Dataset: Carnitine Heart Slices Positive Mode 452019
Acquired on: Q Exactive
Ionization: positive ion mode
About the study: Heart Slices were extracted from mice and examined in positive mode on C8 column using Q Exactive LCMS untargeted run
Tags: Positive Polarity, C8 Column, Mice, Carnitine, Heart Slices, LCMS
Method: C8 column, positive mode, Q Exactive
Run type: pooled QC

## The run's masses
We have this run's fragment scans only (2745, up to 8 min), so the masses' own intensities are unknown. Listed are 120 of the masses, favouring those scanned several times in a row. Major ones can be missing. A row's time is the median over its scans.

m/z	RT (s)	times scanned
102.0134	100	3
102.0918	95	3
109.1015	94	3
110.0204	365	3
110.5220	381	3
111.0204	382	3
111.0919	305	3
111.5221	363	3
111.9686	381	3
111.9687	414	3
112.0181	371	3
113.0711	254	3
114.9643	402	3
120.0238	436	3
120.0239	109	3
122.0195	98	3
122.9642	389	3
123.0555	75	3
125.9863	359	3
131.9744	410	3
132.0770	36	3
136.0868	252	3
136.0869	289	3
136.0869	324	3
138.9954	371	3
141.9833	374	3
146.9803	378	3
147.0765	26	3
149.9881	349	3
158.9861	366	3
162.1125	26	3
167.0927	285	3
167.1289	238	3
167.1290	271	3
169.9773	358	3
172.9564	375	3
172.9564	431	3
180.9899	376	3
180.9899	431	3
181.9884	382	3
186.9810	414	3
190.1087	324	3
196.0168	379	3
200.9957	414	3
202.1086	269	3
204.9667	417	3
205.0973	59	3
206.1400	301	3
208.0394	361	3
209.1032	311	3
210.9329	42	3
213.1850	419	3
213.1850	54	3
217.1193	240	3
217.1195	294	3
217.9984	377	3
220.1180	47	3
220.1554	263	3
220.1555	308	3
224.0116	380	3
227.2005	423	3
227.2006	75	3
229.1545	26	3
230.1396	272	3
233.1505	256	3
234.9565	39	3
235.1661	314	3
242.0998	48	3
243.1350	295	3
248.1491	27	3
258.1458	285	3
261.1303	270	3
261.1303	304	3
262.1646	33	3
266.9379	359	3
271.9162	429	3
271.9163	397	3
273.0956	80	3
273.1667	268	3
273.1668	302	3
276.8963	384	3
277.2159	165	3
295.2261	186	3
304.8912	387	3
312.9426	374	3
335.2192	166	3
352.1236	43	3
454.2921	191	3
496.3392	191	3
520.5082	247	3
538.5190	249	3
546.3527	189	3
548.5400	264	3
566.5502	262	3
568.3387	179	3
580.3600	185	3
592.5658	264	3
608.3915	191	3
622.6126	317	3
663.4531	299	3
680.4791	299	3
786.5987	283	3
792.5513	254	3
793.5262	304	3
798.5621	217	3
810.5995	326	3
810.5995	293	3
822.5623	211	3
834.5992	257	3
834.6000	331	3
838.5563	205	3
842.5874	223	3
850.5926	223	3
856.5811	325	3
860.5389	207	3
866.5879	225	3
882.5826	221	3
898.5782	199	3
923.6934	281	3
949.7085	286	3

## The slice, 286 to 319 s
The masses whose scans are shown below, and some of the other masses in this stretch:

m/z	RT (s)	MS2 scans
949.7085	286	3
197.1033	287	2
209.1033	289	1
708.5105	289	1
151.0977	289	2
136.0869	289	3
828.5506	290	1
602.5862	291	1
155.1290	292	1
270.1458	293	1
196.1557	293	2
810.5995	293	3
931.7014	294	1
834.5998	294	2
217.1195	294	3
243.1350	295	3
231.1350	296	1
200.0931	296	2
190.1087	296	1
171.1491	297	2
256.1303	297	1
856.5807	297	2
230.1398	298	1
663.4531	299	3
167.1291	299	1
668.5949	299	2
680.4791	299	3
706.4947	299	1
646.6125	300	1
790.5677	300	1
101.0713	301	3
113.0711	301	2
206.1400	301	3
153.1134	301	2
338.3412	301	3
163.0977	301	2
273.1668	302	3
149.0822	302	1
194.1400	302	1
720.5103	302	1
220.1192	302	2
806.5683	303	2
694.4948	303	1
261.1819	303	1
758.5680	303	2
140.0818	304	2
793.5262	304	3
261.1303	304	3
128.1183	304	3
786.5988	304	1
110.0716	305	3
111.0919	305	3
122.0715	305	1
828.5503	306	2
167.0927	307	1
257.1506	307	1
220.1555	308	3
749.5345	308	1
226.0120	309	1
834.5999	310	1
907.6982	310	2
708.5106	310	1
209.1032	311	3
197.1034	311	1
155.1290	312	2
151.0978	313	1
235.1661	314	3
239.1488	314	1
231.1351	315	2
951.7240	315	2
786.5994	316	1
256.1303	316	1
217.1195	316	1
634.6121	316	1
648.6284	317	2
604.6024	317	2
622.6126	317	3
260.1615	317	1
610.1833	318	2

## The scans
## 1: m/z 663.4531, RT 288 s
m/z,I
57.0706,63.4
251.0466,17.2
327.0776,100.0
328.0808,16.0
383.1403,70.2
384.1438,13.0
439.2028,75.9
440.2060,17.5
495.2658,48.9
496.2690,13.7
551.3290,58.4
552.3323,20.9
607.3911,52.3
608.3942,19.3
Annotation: Level 3: C42H63O4P | [M+H]+ | Tris(2,4-di-tert-butylphenyl)phosphate or isomer | CC(C)(C)c1ccc(OP(=O)(Oc2ccc(C(C)(C)C)cc2C(C)(C)C)Oc2ccc(C(C)(C)C)cc2C(C)(C)C)c(C(C)(C)C)c1.
Peak assignments:
  327.0776 = C18H16O4P+
  383.1403 = C22H24O4P+
  439.2028 = C26H32O4P+
  495.2658 = C30H40O4P+
  551.3290 = C34H48O4P+
  607.3911 = C38H56O4P+ (C4H8 lost)

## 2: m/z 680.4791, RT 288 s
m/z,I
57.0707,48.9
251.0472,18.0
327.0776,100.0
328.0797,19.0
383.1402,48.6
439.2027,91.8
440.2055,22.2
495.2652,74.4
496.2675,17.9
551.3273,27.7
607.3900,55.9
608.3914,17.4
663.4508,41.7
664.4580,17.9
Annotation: Comes out with scan 1, and the two masses fit one molecule, C42H63O4P, as [M+H]+ there and [M+NH4]+ here. [M+NH4]+ of C42H63O4P, probably Tris(2,4-di-tert-butylphenyl)phosphate, CC(C)(C)c1ccc(OP(=O)(Oc2ccc(C(C)(C)C)cc2C(C)(C)C)Oc2ccc(C(C)(C)C)cc2C(C)(C)C)c(C(C)(C)C)c1. (p = 0.72).
Possible structures for C42H63O4P [M+NH4]+ (probability):
  Tris(2,4-di-tert-butylphenyl)phosphate, CC(C)(C)c1ccc(OP(=O)(Oc2ccc(C(C)(C)C)cc2C(C)(C)C)Oc2ccc(C(C)(C)C)cc2C(C)(C)C)c(C(C)(C)C)c1, p=0.72
  something else, p=0.28
Peak assignments:
  57.0707 = C4H9+
  251.0472 = C12H12O4P+
  327.0776 = C18H16O4P+
  383.1402 = C22H24O4P+
  439.2027 = C26H32O4P+
  495.2652 = C30H40O4P+

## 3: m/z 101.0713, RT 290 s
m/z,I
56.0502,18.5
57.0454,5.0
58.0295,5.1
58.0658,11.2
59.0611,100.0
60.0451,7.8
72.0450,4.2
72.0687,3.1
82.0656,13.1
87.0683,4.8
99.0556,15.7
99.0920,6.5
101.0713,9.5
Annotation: Likely formula C4H8N2O ([M+H]+, ion C4H9N2O+). (p = 0.82).
Peak assignments:
  56.0502 = C3H6N+ (CH3NO lost)
  57.0454 = C2H5N2+ (C2H4O lost)
  58.0295 = C2H4NO+ (C2H5N lost)
  58.0658 = C3H8N+ (HNCO lost)
  59.0611 = C2H7N2+ (C2H2O lost)
  60.0451 = C2H6NO+ (C2H3N lost)
  72.0450 = C3H6NO+ (CH3N lost)
  101.0713 = C4H9N2O+ precursor

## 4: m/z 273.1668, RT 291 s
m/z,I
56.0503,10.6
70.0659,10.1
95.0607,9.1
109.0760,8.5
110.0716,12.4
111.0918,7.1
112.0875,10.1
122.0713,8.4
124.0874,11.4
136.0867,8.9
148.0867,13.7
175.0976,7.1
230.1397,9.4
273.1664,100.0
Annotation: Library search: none. No formula scored well. Small ions: 148.0867 C8H10N3+, 136.0867 C7H10N3+, 124.0874 C6H10N3+, 122.0713 C6H8N3+, 112.0875 C5H10N3+, 111.0918 C6H11N2+, 110.0716 C5H8N3+, 109.0760 C6H9N2+, 70.0659 C4H8N+, 56.0503 C3H6N+.

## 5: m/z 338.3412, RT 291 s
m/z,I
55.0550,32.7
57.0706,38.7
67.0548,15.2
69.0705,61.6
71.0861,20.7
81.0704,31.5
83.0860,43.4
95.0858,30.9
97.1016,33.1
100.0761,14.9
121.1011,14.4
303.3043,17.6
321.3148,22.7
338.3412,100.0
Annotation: Likely formula C22H43NO ([M+H]+, ion C22H44NO+). (p = 0.92).
Peak assignments:
  55.0550 = C4H7+
  57.0706 = C4H9+
  67.0548 = C5H7+
  69.0705 = C5H9+
  71.0861 = C5H11+
  81.0704 = C6H9+
  83.0860 = C6H11+
  95.0858 = C7H11+
  97.1016 = C7H13+
  100.0761 = C5H10NO+
  121.1011 = C9H13+
  303.3043 = C22H39+ (H2O + NH3 lost)
  321.3148 = C22H41O+ (NH3 lost)
  338.3412 = C22H44NO+ precursor

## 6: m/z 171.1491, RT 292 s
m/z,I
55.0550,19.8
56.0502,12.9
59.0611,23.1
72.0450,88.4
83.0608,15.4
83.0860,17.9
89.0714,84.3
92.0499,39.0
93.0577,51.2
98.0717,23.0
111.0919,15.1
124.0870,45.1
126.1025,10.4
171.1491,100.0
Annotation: Likely formula C9H18N2O ([M+H]+, ion C9H19N2O+). (p = 0.85).
Possible structures for C9H18N2O [M+H]+ (probability):
  3-Cyclohexyl-1,1-dimethylurea, CN(C)C(=O)NC1CCCCC1, p=0.34
  something else, p=0.66
Peak assignments:
  55.0550 = C4H7+
  56.0502 = C3H6N+
  59.0611 = C2H7N2+
  72.0450 = C3H6NO+ (C6H13N lost)
  83.0608 = C4H7N2+ (C5H12O lost)
  83.0860 = C6H11+ (C3H8N2O lost)
  89.0714 = C3H9N2O+ (C6H10 lost)
  92.0499 = C6H6N+
  93.0577 = C6H7N+•
  111.0919 = C6H11N2+ (C3H8O lost)

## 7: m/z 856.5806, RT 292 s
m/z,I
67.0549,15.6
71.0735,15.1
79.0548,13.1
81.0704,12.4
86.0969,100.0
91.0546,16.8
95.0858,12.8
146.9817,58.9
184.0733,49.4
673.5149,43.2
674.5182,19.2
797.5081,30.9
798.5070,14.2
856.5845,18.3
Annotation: Likely formula C48H84NO8P ([M+Na]+, ion C48H84NNaO8P+). (p = 0.90).
Peak assignments:
  67.0549 = C5H7+
  79.0548 = C6H7+
  81.0704 = C6H9+
  86.0969 = C5H12N+
  91.0546 = C7H7+
  95.0858 = C7H11+
  146.9817 = C2H5NaO4P+
  797.5081 = C45H75NaO8P+ (C3H9N lost)
  798.5070 = C44H74NNaO8P+ (C4H10 lost)
  856.5845 = C48H84NNaO8P+ precursor

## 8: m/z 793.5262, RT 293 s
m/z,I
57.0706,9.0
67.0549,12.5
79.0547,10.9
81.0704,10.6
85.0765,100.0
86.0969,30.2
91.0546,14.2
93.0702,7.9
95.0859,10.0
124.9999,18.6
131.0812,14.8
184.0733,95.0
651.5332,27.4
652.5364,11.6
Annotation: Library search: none. No formula scored well. Small ions: 131.0812 C5H11N2O2+, 95.0859 C7H11+, 93.0702 C7H9+, 91.0546 C7H7+, 86.0969 C5H12N+, 85.0765 C4H9N2+, 81.0704 C6H9+, 79.0547 C6H7+, 67.0549 C5H7+, 57.0706 C4H9+.

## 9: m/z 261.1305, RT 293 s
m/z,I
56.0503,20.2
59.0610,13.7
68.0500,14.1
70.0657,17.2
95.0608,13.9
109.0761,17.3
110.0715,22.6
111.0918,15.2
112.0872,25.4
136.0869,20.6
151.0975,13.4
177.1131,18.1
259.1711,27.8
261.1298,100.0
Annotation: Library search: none. No formula scored well. Small ions: 136.0869 C7H10N3+, 111.0918 C6H11N2+, 110.0715 C5H8N3+, 109.0761 C6H9N2+, 59.0610 C2H7N2+, 56.0503 C3H6N+.

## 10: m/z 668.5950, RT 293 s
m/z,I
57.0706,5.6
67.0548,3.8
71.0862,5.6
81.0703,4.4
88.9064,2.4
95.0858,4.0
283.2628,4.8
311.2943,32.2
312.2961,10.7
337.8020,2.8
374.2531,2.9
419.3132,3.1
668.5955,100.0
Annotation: Probably Cer 42:3;O2, C42H79NO3, as [M+Na]+. This ion alone may not settle the call. (p = 0.84).
Peak assignments:
  57.0706 = C4H9+
  67.0548 = C5H7+
  71.0862 = C5H11+
  81.0703 = C6H9+
  95.0858 = C7H11+
  283.2628 = C18H35O2+
  311.2943 = C20H39O2+
  668.5955 = C42H79NNaO3+ precursor

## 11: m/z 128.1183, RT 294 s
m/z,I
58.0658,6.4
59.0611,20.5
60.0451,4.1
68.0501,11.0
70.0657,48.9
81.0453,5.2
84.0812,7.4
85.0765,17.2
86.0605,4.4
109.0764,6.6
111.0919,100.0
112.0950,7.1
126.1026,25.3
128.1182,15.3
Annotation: Ion formula C6H14N3+; adduct and structure open. (p = 0.99).
Peak assignments:
  58.0658 = C3H8N+ (C3H6N2 lost)
  59.0611 = C2H7N2+ (C4H7N lost)
  68.0501 = C4H6N+ (C2H8N2 lost)
  70.0657 = C4H8N+ (C2H6N2 lost)
  84.0812 = C5H10N+ (CH4N2 lost)
  85.0765 = C4H9N2+ (C2H5N lost)
  111.0919 = C6H11N2+ (NH3 lost)
  128.1182 = C6H14N3+ precursor

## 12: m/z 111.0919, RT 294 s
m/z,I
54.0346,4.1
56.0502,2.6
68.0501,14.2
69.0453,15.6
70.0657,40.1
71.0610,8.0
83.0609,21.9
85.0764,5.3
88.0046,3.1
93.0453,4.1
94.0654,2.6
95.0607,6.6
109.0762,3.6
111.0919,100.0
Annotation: Ion formula C6H11N2+; adduct and structure open. (p = 1.00).
Peak assignments:
  54.0346 = C3H4N+ (C3H7N lost)
  56.0502 = C3H6N+ (C3H5N lost)
  68.0501 = C4H6N+ (C2H5N lost)
  69.0453 = C3H5N2+ (C3H6 lost)
  70.0657 = C4H8N+ (C2H3N lost)
  71.0610 = C3H7N2+ (C3H4 lost)
  83.0609 = C4H7N2+ (C2H4 lost)
  85.0764 = C4H9N2+ (C2H2 lost)
  94.0654 = C6H8N+ (NH3 lost)
  95.0607 = C5H7N2+ (CH4 lost)
  111.0919 = C6H11N2+ precursor

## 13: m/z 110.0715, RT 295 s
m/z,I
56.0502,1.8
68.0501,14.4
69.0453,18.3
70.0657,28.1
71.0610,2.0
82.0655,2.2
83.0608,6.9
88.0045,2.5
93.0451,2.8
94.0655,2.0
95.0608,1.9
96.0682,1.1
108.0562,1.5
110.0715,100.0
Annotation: Ion formula C5H8N3+; adduct and structure open. (p = 1.00).
Peak assignments:
  56.0502 = C3H6N+ (C2H2N2 lost)
  68.0501 = C4H6N+ (CH2N2 lost)
  69.0453 = C3H5N2+ (C2H3N lost)
  70.0657 = C4H8N+ (CN2 lost)
  71.0610 = C3H7N2+ (C2HN lost)
  83.0608 = C4H7N2+ (HCN lost)
  93.0451 = C5H5N2+ (NH3 lost)
  110.0715 = C5H8N3+ precursor

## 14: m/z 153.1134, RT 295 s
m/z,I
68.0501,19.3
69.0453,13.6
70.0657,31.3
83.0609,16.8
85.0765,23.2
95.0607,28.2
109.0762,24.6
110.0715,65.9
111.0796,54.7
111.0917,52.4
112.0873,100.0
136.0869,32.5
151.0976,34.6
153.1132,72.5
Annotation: Ion formula C7H13N4+; adduct and structure open. (p = 0.98).
Peak assignments:
  68.0501 = C4H6N+ (C3H7N3 lost)
  69.0453 = C3H5N2+ (C4H8N2 lost)
  70.0657 = C4H8N+ (C3H5N3 lost)
  83.0609 = C4H7N2+ (C3H6N2 lost)
  85.0765 = C4H9N2+ (C3H4N2 lost)
  95.0607 = C5H7N2+ (C2H6N2 lost)
  109.0762 = C6H9N2+ (CH4N2 lost)
  110.0715 = C5H8N3+ (C2H5N lost)
  111.0917 = C6H11N2+ (CH2N2 lost)
  112.0873 = C5H10N3+ (C2H3N lost)
  136.0869 = C7H10N3+ (NH3 lost)
  153.1132 = C7H13N4+ precursor

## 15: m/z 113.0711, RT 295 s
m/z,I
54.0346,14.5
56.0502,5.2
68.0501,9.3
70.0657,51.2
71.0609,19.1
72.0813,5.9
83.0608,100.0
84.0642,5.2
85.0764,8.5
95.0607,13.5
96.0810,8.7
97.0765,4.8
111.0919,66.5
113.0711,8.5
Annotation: Likely formula C5H8N2O ([M+H]+, ion C5H9N2O+). (p = 0.74).
Possible structures for C5H8N2O [M+H]+ (probability):
  2H-pyrimidin-1-ylmethanol, OCN1C=CC=NC1, p=0.05
  3-(2-oxoethylamino)propanenitrile, N#CCCNCC=O, p=0.05
  something else, p=0.90
Peak assignments:
  54.0346 = C3H4N+ (C2H5NO lost)
  56.0502 = C3H6N+ (C2H3NO lost)
  68.0501 = C4H6N+ (CH3NO lost)
  70.0657 = C4H8N+ (HNCO lost)
  71.0609 = C3H7N2+ (C2H2O lost)
  83.0608 = C4H7N2+ (CH2O lost)
  85.0764 = C4H9N2+ (CO lost)
  95.0607 = C5H7N2+ (H2O lost)
  113.0711 = C5H9N2O+ precursor

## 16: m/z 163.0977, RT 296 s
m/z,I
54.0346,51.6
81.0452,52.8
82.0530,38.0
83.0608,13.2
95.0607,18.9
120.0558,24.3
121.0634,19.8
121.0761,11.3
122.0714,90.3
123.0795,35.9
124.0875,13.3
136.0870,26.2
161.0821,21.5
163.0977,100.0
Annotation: Ion formula C8H11N4+; adduct and structure open. (p = 1.00).
Peak assignments:
  54.0346 = C3H4N+
  81.0452 = C4H5N2+ (C4H6N2 lost)
  83.0608 = C4H7N2+ (C4H4N2 lost)
  95.0607 = C5H7N2+ (C3H4N2 lost)
  120.0558 = C6H6N3+ (C2H5N lost)
  121.0634 = C6H7N3+•
  121.0761 = C7H9N2+ (CH2N2 lost)
  122.0714 = C6H8N3+ (C2H3N lost)
  123.0795 = C6H9N3+•
  124.0875 = C6H10N3+ (C2HN lost)
  136.0870 = C7H10N3+ (HCN lost)
  163.0977 = C8H11N4+ precursor

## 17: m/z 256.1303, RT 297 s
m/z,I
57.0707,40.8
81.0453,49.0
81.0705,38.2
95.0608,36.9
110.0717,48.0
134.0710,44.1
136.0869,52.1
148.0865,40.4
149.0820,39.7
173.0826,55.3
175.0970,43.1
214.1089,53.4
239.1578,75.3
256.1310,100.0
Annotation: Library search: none. No formula scored well. Small ions: 173.0826 C9H9N4+, 136.0869 C7H10N3+, 134.0710 C7H8N3+, 110.0717 C5H8N3+, 95.0608 C5H7N2+, 81.0705 C6H9+, 81.0453 C4H5N2+, 57.0707 C4H9+.

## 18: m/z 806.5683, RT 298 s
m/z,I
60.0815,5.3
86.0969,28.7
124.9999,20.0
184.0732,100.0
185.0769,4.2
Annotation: Fragments are those of a phosphatidylcholine. Mass fits PC 38:6, C46H80NO8P, as [M+H]+.
Peak assignments:
  60.0815 = C3H10N+
  86.0969 = C5H12N+
  124.9999 = C2H6O4P+
  184.0732 = C5H15NO4P+

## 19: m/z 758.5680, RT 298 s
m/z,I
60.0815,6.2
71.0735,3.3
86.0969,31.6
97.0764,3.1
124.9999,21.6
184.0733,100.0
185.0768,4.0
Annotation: Fragments are those of a phosphatidylcholine. Mass fits PC 34:2, C42H80NO8P, as [M+H]+.
Peak assignments:
  60.0815 = C3H10N+
  86.0969 = C5H12N+
  124.9999 = C2H6O4P+
  184.0733 = C5H15NO4P+

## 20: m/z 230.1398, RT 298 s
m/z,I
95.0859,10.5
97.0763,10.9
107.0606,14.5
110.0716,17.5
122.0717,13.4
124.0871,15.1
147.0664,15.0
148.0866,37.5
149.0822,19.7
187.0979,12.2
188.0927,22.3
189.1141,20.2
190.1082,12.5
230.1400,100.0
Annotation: Ion formula C12H16N5+; adduct and structure open. This ion alone may not settle the call. (p = 0.92).
Peak assignments:
  95.0859 = C7H11+
  97.0763 = C5H9N2+
  107.0606 = C6H7N2+
  110.0716 = C5H8N3+
  122.0717 = C6H8N3+
  124.0871 = C6H10N3+
  147.0664 = C7H7N4+ (C5H9N lost)
  148.0866 = C8H10N3+ (C4H6N2 lost)
  149.0822 = C7H9N4+ (C5H7N lost)
  187.0979 = C10H11N4+ (C2H5N lost)
  188.0927 = C9H10N5+ (C3H6 lost)
  189.1141 = C10H13N4+ (C2H3N lost)
  230.1400 = C12H16N5+ precursor

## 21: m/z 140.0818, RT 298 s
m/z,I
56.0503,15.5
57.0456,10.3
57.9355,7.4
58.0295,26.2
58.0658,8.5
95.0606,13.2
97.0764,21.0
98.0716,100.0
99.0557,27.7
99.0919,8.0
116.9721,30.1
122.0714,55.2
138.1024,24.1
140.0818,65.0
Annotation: Likely formula C6H9N3O ([M+H]+, ion C6H10N3O+). (p = 0.86).
Peak assignments:
  56.0503 = C3H6N+ (C3H4N2O lost)
  57.0456 = C2H5N2+ (C4H5NO lost)
  58.0295 = C2H4NO+ (C4H6N2 lost)
  58.0658 = C3H8N+ (C3H2N2O lost)
  95.0606 = C5H7N2+ (CH3NO lost)
  97.0764 = C5H9N2+ (HNCO lost)
  98.0716 = C4H8N3+ (C2H2O lost)
  99.0557 = C4H7N2O+ (C2H3N lost)
  122.0714 = C6H8N3+ (H2O lost)
  140.0818 = C6H10N3O+ precursor

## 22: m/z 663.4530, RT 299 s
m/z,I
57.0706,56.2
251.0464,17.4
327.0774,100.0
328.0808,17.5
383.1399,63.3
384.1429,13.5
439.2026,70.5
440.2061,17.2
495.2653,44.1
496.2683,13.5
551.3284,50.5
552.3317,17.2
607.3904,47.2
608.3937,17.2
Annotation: Comes out with scan 2, and together they fit one molecule, C42H63O4P, as [M+NH4]+ there and [M+H]+ here. Going by this scan only: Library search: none. No formula scored well. Small ions: 57.0706 C4H9+.

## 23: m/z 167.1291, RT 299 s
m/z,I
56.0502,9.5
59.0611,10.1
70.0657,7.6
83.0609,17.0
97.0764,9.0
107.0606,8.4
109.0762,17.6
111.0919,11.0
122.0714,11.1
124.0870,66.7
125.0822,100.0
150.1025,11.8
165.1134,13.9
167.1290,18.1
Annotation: Ion formula C8H15N4+; adduct and structure open. (p = 0.96).
Peak assignments:
  56.0502 = C3H6N+
  59.0611 = C2H7N2+
  70.0657 = C4H8N+ (C4H7N3 lost)
  83.0609 = C4H7N2+ (C4H8N2 lost)
  97.0764 = C5H9N2+ (C3H6N2 lost)
  107.0606 = C6H7N2+ (C2H8N2 lost)
  109.0762 = C6H9N2+ (C2H6N2 lost)
  111.0919 = C6H11N2+ (C2H4N2 lost)
  122.0714 = C6H8N3+ (C2H7N lost)
  124.0870 = C6H10N3+ (C2H5N lost)
  125.0822 = C5H9N4+ (C3H6 lost)
  150.1025 = C8H12N3+ (NH3 lost)
  167.1290 = C8H15N4+ precursor

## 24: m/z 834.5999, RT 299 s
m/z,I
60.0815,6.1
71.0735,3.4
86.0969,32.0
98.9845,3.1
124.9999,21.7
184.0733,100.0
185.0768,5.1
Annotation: Elutes with scan 7, and the two masses fit one molecule, C48H84NO8P, as [M+Na]+ there and [M+H]+ here. Level 3: PC 40:6 | C48H84NO8P | [M+H]+. Only the total of carbons and double bonds is known.
Peak assignments:
  60.0815 = C3H10N+
  86.0969 = C5H12N+
  124.9999 = C2H6O4P+
  184.0733 = C5H15NO4P+

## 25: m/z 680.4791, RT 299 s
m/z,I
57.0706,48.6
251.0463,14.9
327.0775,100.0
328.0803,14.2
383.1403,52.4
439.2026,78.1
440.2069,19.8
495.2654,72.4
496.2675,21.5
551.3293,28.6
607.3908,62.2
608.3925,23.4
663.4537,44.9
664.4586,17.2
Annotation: Comes out with scan 1, and the two masses fit one molecule, C42H63O4P, as [M+H]+ there and [M+NH4]+ here. So this ion is probably C42H67NO4P+.
Peak assignments:
  57.0706 = C4H9+
  251.0463 = C12H12O4P+
  383.1403 = C22H24O4P+
  439.2026 = C26H32O4P+
  495.2654 = C30H40O4P+
  551.3293 = C34H48O4P+
  607.3908 = C38H56O4P+ (C4H11N lost)
  663.4537 = C42H64O4P+ (NH3 lost)

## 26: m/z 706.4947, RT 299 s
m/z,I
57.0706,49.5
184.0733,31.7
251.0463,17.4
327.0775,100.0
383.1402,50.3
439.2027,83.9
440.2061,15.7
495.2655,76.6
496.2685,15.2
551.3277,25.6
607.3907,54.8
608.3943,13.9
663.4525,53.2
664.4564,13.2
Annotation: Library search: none. No formula scored well. Small ions: 57.0706 C4H9+.

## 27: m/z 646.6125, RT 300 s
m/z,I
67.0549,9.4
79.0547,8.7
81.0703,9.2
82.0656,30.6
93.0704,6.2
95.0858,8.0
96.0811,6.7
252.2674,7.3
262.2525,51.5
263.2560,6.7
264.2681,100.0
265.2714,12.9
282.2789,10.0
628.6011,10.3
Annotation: Appears at about the same time as scan 10, and the two masses fit one molecule, C42H79NO3, as [M+Na]+ there and [M+H]+ here. Lipid: Cer 42:3;O2 (C42H79NO3, [M+H]+).
Peak assignments:
  67.0549 = C5H7+
  79.0547 = C6H7+
  81.0703 = C6H9+
  82.0656 = C5H8N+
  93.0704 = C7H9+
  95.0858 = C7H11+
  96.0811 = C6H10N+
  262.2525 = C18H32N+
  282.2789 = C18H36NO+

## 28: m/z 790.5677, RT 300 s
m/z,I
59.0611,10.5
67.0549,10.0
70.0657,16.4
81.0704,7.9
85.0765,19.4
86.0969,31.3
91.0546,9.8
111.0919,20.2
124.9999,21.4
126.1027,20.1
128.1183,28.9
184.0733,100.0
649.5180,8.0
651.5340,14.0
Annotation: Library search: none. No formula scored well. Small ions: 128.1183 C6H14N3+, 126.1027 C6H12N3+, 111.0919 C6H11N2+, 91.0546 C7H7+, 86.0969 C5H12N+, 85.0765 C4H9N2+, 81.0704 C6H9+, 70.0657 C4H8N+, 67.0549 C5H7+, 59.0611 C2H7N2+.

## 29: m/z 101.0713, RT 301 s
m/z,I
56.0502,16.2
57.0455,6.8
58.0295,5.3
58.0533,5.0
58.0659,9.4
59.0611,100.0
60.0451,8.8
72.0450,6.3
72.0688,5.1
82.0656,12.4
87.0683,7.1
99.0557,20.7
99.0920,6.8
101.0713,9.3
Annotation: Likely formula C4H8N2O ([M+H]+, ion C4H9N2O+). (p = 0.82).
Peak assignments:
  56.0502 = C3H6N+ (CH3NO lost)
  57.0455 = C2H5N2+ (C2H4O lost)
  58.0295 = C2H4NO+ (C2H5N lost)
  58.0659 = C3H8N+ (HNCO lost)
  59.0611 = C2H7N2+ (C2H2O lost)
  60.0451 = C2H6NO+ (C2H3N lost)
  72.0450 = C3H6NO+ (CH3N lost)
  101.0713 = C4H9N2O+ precursor

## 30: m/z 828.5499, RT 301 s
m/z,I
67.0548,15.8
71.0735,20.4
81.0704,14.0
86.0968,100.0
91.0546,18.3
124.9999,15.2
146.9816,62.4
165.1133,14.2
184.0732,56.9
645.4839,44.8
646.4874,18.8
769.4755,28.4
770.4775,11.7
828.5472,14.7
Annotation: Likely formula C46H80NO8P ([M+Na]+, ion C46H80NNaO8P+). (p = 0.84). Likely class: Glycerophospholipids.
Peak assignments:
  67.0548 = C5H7+
  81.0704 = C6H9+
  86.0968 = C5H12N+
  91.0546 = C7H7+
  146.9816 = C2H5NaO4P+
  165.1133 = C7H17O4+
  828.5472 = C46H80NNaO8P+ precursor

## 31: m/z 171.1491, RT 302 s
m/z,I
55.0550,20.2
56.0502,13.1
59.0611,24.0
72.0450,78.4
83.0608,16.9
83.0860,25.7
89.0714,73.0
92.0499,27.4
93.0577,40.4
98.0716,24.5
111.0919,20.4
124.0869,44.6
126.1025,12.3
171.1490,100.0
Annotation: Likely formula C9H18N2O ([M+H]+, ion C9H19N2O+). (p = 0.86).
Peak assignments:
  55.0550 = C4H7+
  56.0502 = C3H6N+
  59.0611 = C2H7N2+
  72.0450 = C3H6NO+ (C6H13N lost)
  83.0608 = C4H7N2+ (C5H12O lost)
  83.0860 = C6H11+ (C3H8N2O lost)
  89.0714 = C3H9N2O+ (C6H10 lost)
  92.0499 = C6H6N+
  93.0577 = C6H7N+•
  111.0919 = C6H11N2+ (C3H8O lost)

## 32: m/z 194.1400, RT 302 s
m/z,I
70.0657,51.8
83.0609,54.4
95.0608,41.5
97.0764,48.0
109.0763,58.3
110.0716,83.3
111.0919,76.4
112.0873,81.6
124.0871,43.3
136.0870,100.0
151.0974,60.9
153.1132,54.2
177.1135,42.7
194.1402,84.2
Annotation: Best ion formula, uncertain: C9H16N5+. (p = 0.57).
Peak assignments:
  70.0657 = C4H8N+
  83.0609 = C4H7N2+
  95.0608 = C5H7N2+ (C4H9N3 lost)
  97.0764 = C5H9N2+ (C4H7N3 lost)
  109.0763 = C6H9N2+ (C3H7N3 lost)
  110.0716 = C5H8N3+ (C4H8N2 lost)
  111.0919 = C6H11N2+ (C3H5N3 lost)
  112.0873 = C5H10N3+ (C4H6N2 lost)
  124.0871 = C6H10N3+ (C3H6N2 lost)
  136.0870 = C7H10N3+ (C2H6N2 lost)
  151.0974 = C7H11N4+ (C2H5N lost)
  153.1132 = C7H13N4+ (C2H3N lost)
  194.1402 = C9H16N5+ precursor

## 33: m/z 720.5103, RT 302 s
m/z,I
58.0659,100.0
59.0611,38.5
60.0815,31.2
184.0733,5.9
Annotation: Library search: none. No formula scored well. Small ions: 60.0815 C3H10N+, 59.0611 C2H7N2+, 58.0659 C3H8N+.

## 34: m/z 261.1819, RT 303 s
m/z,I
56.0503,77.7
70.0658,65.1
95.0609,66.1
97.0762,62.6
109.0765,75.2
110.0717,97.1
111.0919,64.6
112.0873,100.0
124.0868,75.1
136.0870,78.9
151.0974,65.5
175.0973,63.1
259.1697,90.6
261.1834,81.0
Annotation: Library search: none. No formula scored well. Small ions: 136.0870 C7H10N3+, 124.0868 C6H10N3+, 112.0873 C5H10N3+, 111.0919 C6H11N2+, 110.0717 C5H8N3+, 97.0762 C5H9N2+, 70.0658 C4H8N+, 56.0503 C3H6N+.

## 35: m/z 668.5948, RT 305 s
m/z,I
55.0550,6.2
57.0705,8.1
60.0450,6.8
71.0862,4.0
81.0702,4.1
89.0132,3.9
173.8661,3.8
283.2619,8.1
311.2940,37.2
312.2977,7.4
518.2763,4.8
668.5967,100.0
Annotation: [M+Na]+ of Cer 42:3;O2, C42H79NO3. This ion alone may not settle the call. (p = 0.92).
Peak assignments:
  55.0550 = C4H7+
  57.0705 = C4H9+
  60.0450 = C2H6NO+
  71.0862 = C5H11+
  81.0702 = C6H9+
  311.2940 = C20H39O2+
  668.5967 = C42H79NNaO3+ precursor

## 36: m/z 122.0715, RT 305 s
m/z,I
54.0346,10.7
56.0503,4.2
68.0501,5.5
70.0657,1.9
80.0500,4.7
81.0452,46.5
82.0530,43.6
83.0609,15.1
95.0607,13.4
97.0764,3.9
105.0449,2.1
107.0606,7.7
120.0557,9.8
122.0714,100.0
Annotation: Ion formula C6H8N3+; adduct and structure open. (p = 0.99).
Peak assignments:
  54.0346 = C3H4N+ (C3H4N2 lost)
  56.0503 = C3H6N+ (C3H2N2 lost)
  68.0501 = C4H6N+ (C2H2N2 lost)
  80.0500 = C5H6N+ (CH2N2 lost)
  81.0452 = C4H5N2+ (C2H3N lost)
  83.0609 = C4H7N2+ (C2HN lost)
  95.0607 = C5H7N2+ (HCN lost)
  105.0449 = C6H5N2+ (NH3 lost)
  122.0714 = C6H8N3+ precursor

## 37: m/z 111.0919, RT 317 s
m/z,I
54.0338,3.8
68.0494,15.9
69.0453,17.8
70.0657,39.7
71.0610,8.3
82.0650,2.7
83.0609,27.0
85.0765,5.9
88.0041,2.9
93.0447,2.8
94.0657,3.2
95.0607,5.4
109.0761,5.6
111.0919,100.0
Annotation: Ion formula C6H11N2+; adduct and structure open. (p = 1.00).
Peak assignments:
  54.0338 = C3H4N+ (C3H7N lost)
  68.0494 = C4H6N+ (C2H5N lost)
  69.0453 = C3H5N2+ (C3H6 lost)
  70.0657 = C4H8N+ (C2H3N lost)
  71.0610 = C3H7N2+ (C3H4 lost)
  82.0650 = C5H8N+ (CH3N lost)
  83.0609 = C4H7N2+ (C2H4 lost)
  85.0765 = C4H9N2+ (C2H2 lost)
  94.0657 = C6H8N+ (NH3 lost)
  95.0607 = C5H7N2+ (CH4 lost)
  111.0919 = C6H11N2+ precursor

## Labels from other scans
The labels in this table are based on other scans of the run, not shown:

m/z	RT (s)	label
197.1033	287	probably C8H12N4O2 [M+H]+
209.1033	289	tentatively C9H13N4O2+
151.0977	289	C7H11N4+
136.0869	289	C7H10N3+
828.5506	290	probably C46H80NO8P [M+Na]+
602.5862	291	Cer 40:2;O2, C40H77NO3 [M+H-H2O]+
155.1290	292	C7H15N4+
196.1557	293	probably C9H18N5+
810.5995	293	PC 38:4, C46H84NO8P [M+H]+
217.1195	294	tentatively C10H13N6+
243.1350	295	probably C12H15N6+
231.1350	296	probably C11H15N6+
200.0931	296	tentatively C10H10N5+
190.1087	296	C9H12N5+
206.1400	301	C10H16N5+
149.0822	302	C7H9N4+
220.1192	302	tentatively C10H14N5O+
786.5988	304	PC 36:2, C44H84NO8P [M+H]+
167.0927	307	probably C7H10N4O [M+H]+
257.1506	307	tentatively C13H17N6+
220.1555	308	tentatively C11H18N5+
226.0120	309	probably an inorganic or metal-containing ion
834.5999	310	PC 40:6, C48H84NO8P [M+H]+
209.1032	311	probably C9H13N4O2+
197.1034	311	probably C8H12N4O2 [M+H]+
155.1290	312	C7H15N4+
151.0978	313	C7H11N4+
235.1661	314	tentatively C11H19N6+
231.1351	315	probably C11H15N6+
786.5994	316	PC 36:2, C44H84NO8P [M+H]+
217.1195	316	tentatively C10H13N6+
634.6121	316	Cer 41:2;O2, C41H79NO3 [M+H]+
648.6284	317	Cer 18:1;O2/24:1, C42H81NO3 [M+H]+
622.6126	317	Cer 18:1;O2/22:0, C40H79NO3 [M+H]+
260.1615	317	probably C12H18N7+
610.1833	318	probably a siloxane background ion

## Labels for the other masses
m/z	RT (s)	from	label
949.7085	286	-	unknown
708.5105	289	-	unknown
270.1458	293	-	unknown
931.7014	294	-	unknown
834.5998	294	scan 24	PC 40:6, C48H84NO8P [M+H]+
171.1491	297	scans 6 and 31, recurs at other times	probably C9H18N2O [M+H]+ (perhaps background, or a peak's tail)
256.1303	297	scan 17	unknown
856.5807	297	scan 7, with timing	probably [M+Na]+ of the molecule that gives 834.5998 (PC 40:6)
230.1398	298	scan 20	probably C12H16N5+
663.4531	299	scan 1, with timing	probably [M+H]+ of the molecule that gives 680.4791 (likely Tris(2,4-di-tert-butylphenyl)phosphate), usually a lab contaminant
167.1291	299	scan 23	C8H15N4+
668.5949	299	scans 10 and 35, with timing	probably [M+Na]+ of the molecule that gives 646.6125 (Cer 42:3;O2)
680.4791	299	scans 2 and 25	likely Tris(2,4-di-tert-butylphenyl)phosphate, C42H63O4P [M+NH4]+, usually a lab contaminant
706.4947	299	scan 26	unknown
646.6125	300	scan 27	Cer 42:3;O2, C42H79NO3 [M+H]+
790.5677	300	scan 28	unknown
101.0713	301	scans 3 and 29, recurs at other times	probably C4H8N2O [M+H]+ (perhaps background, or a peak's tail)
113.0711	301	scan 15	probably C5H8N2O [M+H]+
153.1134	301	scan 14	C7H13N4+
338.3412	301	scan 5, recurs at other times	probably C22H43NO [M+H]+ (perhaps background, or a peak's tail)
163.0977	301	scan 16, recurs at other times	C8H11N4+ (perhaps background, or a peak's tail)
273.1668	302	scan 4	unknown
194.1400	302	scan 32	tentatively C9H16N5+
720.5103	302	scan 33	unknown
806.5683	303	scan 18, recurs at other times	PC 38:6, C46H80NO8P [M+H]+ (perhaps background, or a peak's tail)
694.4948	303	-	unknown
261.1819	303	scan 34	unknown
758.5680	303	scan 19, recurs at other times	PC 34:2, C42H80NO8P [M+H]+ (perhaps background, or a peak's tail)
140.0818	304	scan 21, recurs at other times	probably C6H9N3O [M+H]+ (perhaps background, or a peak's tail)
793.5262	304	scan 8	unknown
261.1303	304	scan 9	unknown
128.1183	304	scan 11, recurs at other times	C6H14N3+ (perhaps background, or a peak's tail)
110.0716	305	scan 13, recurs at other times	C5H8N3+ (perhaps background, or a peak's tail)
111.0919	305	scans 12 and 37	C6H11N2+
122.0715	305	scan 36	C6H8N3+
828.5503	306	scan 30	probably C46H80NO8P [M+Na]+
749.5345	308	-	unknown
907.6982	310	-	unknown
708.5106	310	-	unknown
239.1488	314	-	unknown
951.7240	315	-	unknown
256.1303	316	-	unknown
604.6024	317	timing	probably [M+H-H2O]+ of the molecule that gives 622.6126 (Cer 18:1;O2/22:0)

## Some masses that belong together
- At 294 s, 2 masses probably come from one molecule, PC 40:6 (C48H84NO8P): 834.5998 [M+H]+ and 856.5807 [M+Na]+.
- At 299 s, 2 masses probably come from one molecule, likely Tris(2,4-di-tert-butylphenyl)phosphate (C42H63O4P), usually a lab contaminant: 680.4791 [M+NH4]+ and 663.4531 [M+H]+.
- At 300 s, 2 masses probably come from one molecule, Cer 42:3;O2 (C42H79NO3): 646.6125 [M+H]+ and 668.5949 [M+Na]+.
- At 317 s, 2 masses probably come from one molecule, Cer 18:1;O2/22:0 (C40H79NO3): 622.6126 [M+H]+ and 604.6024 [M+H-H2O]+.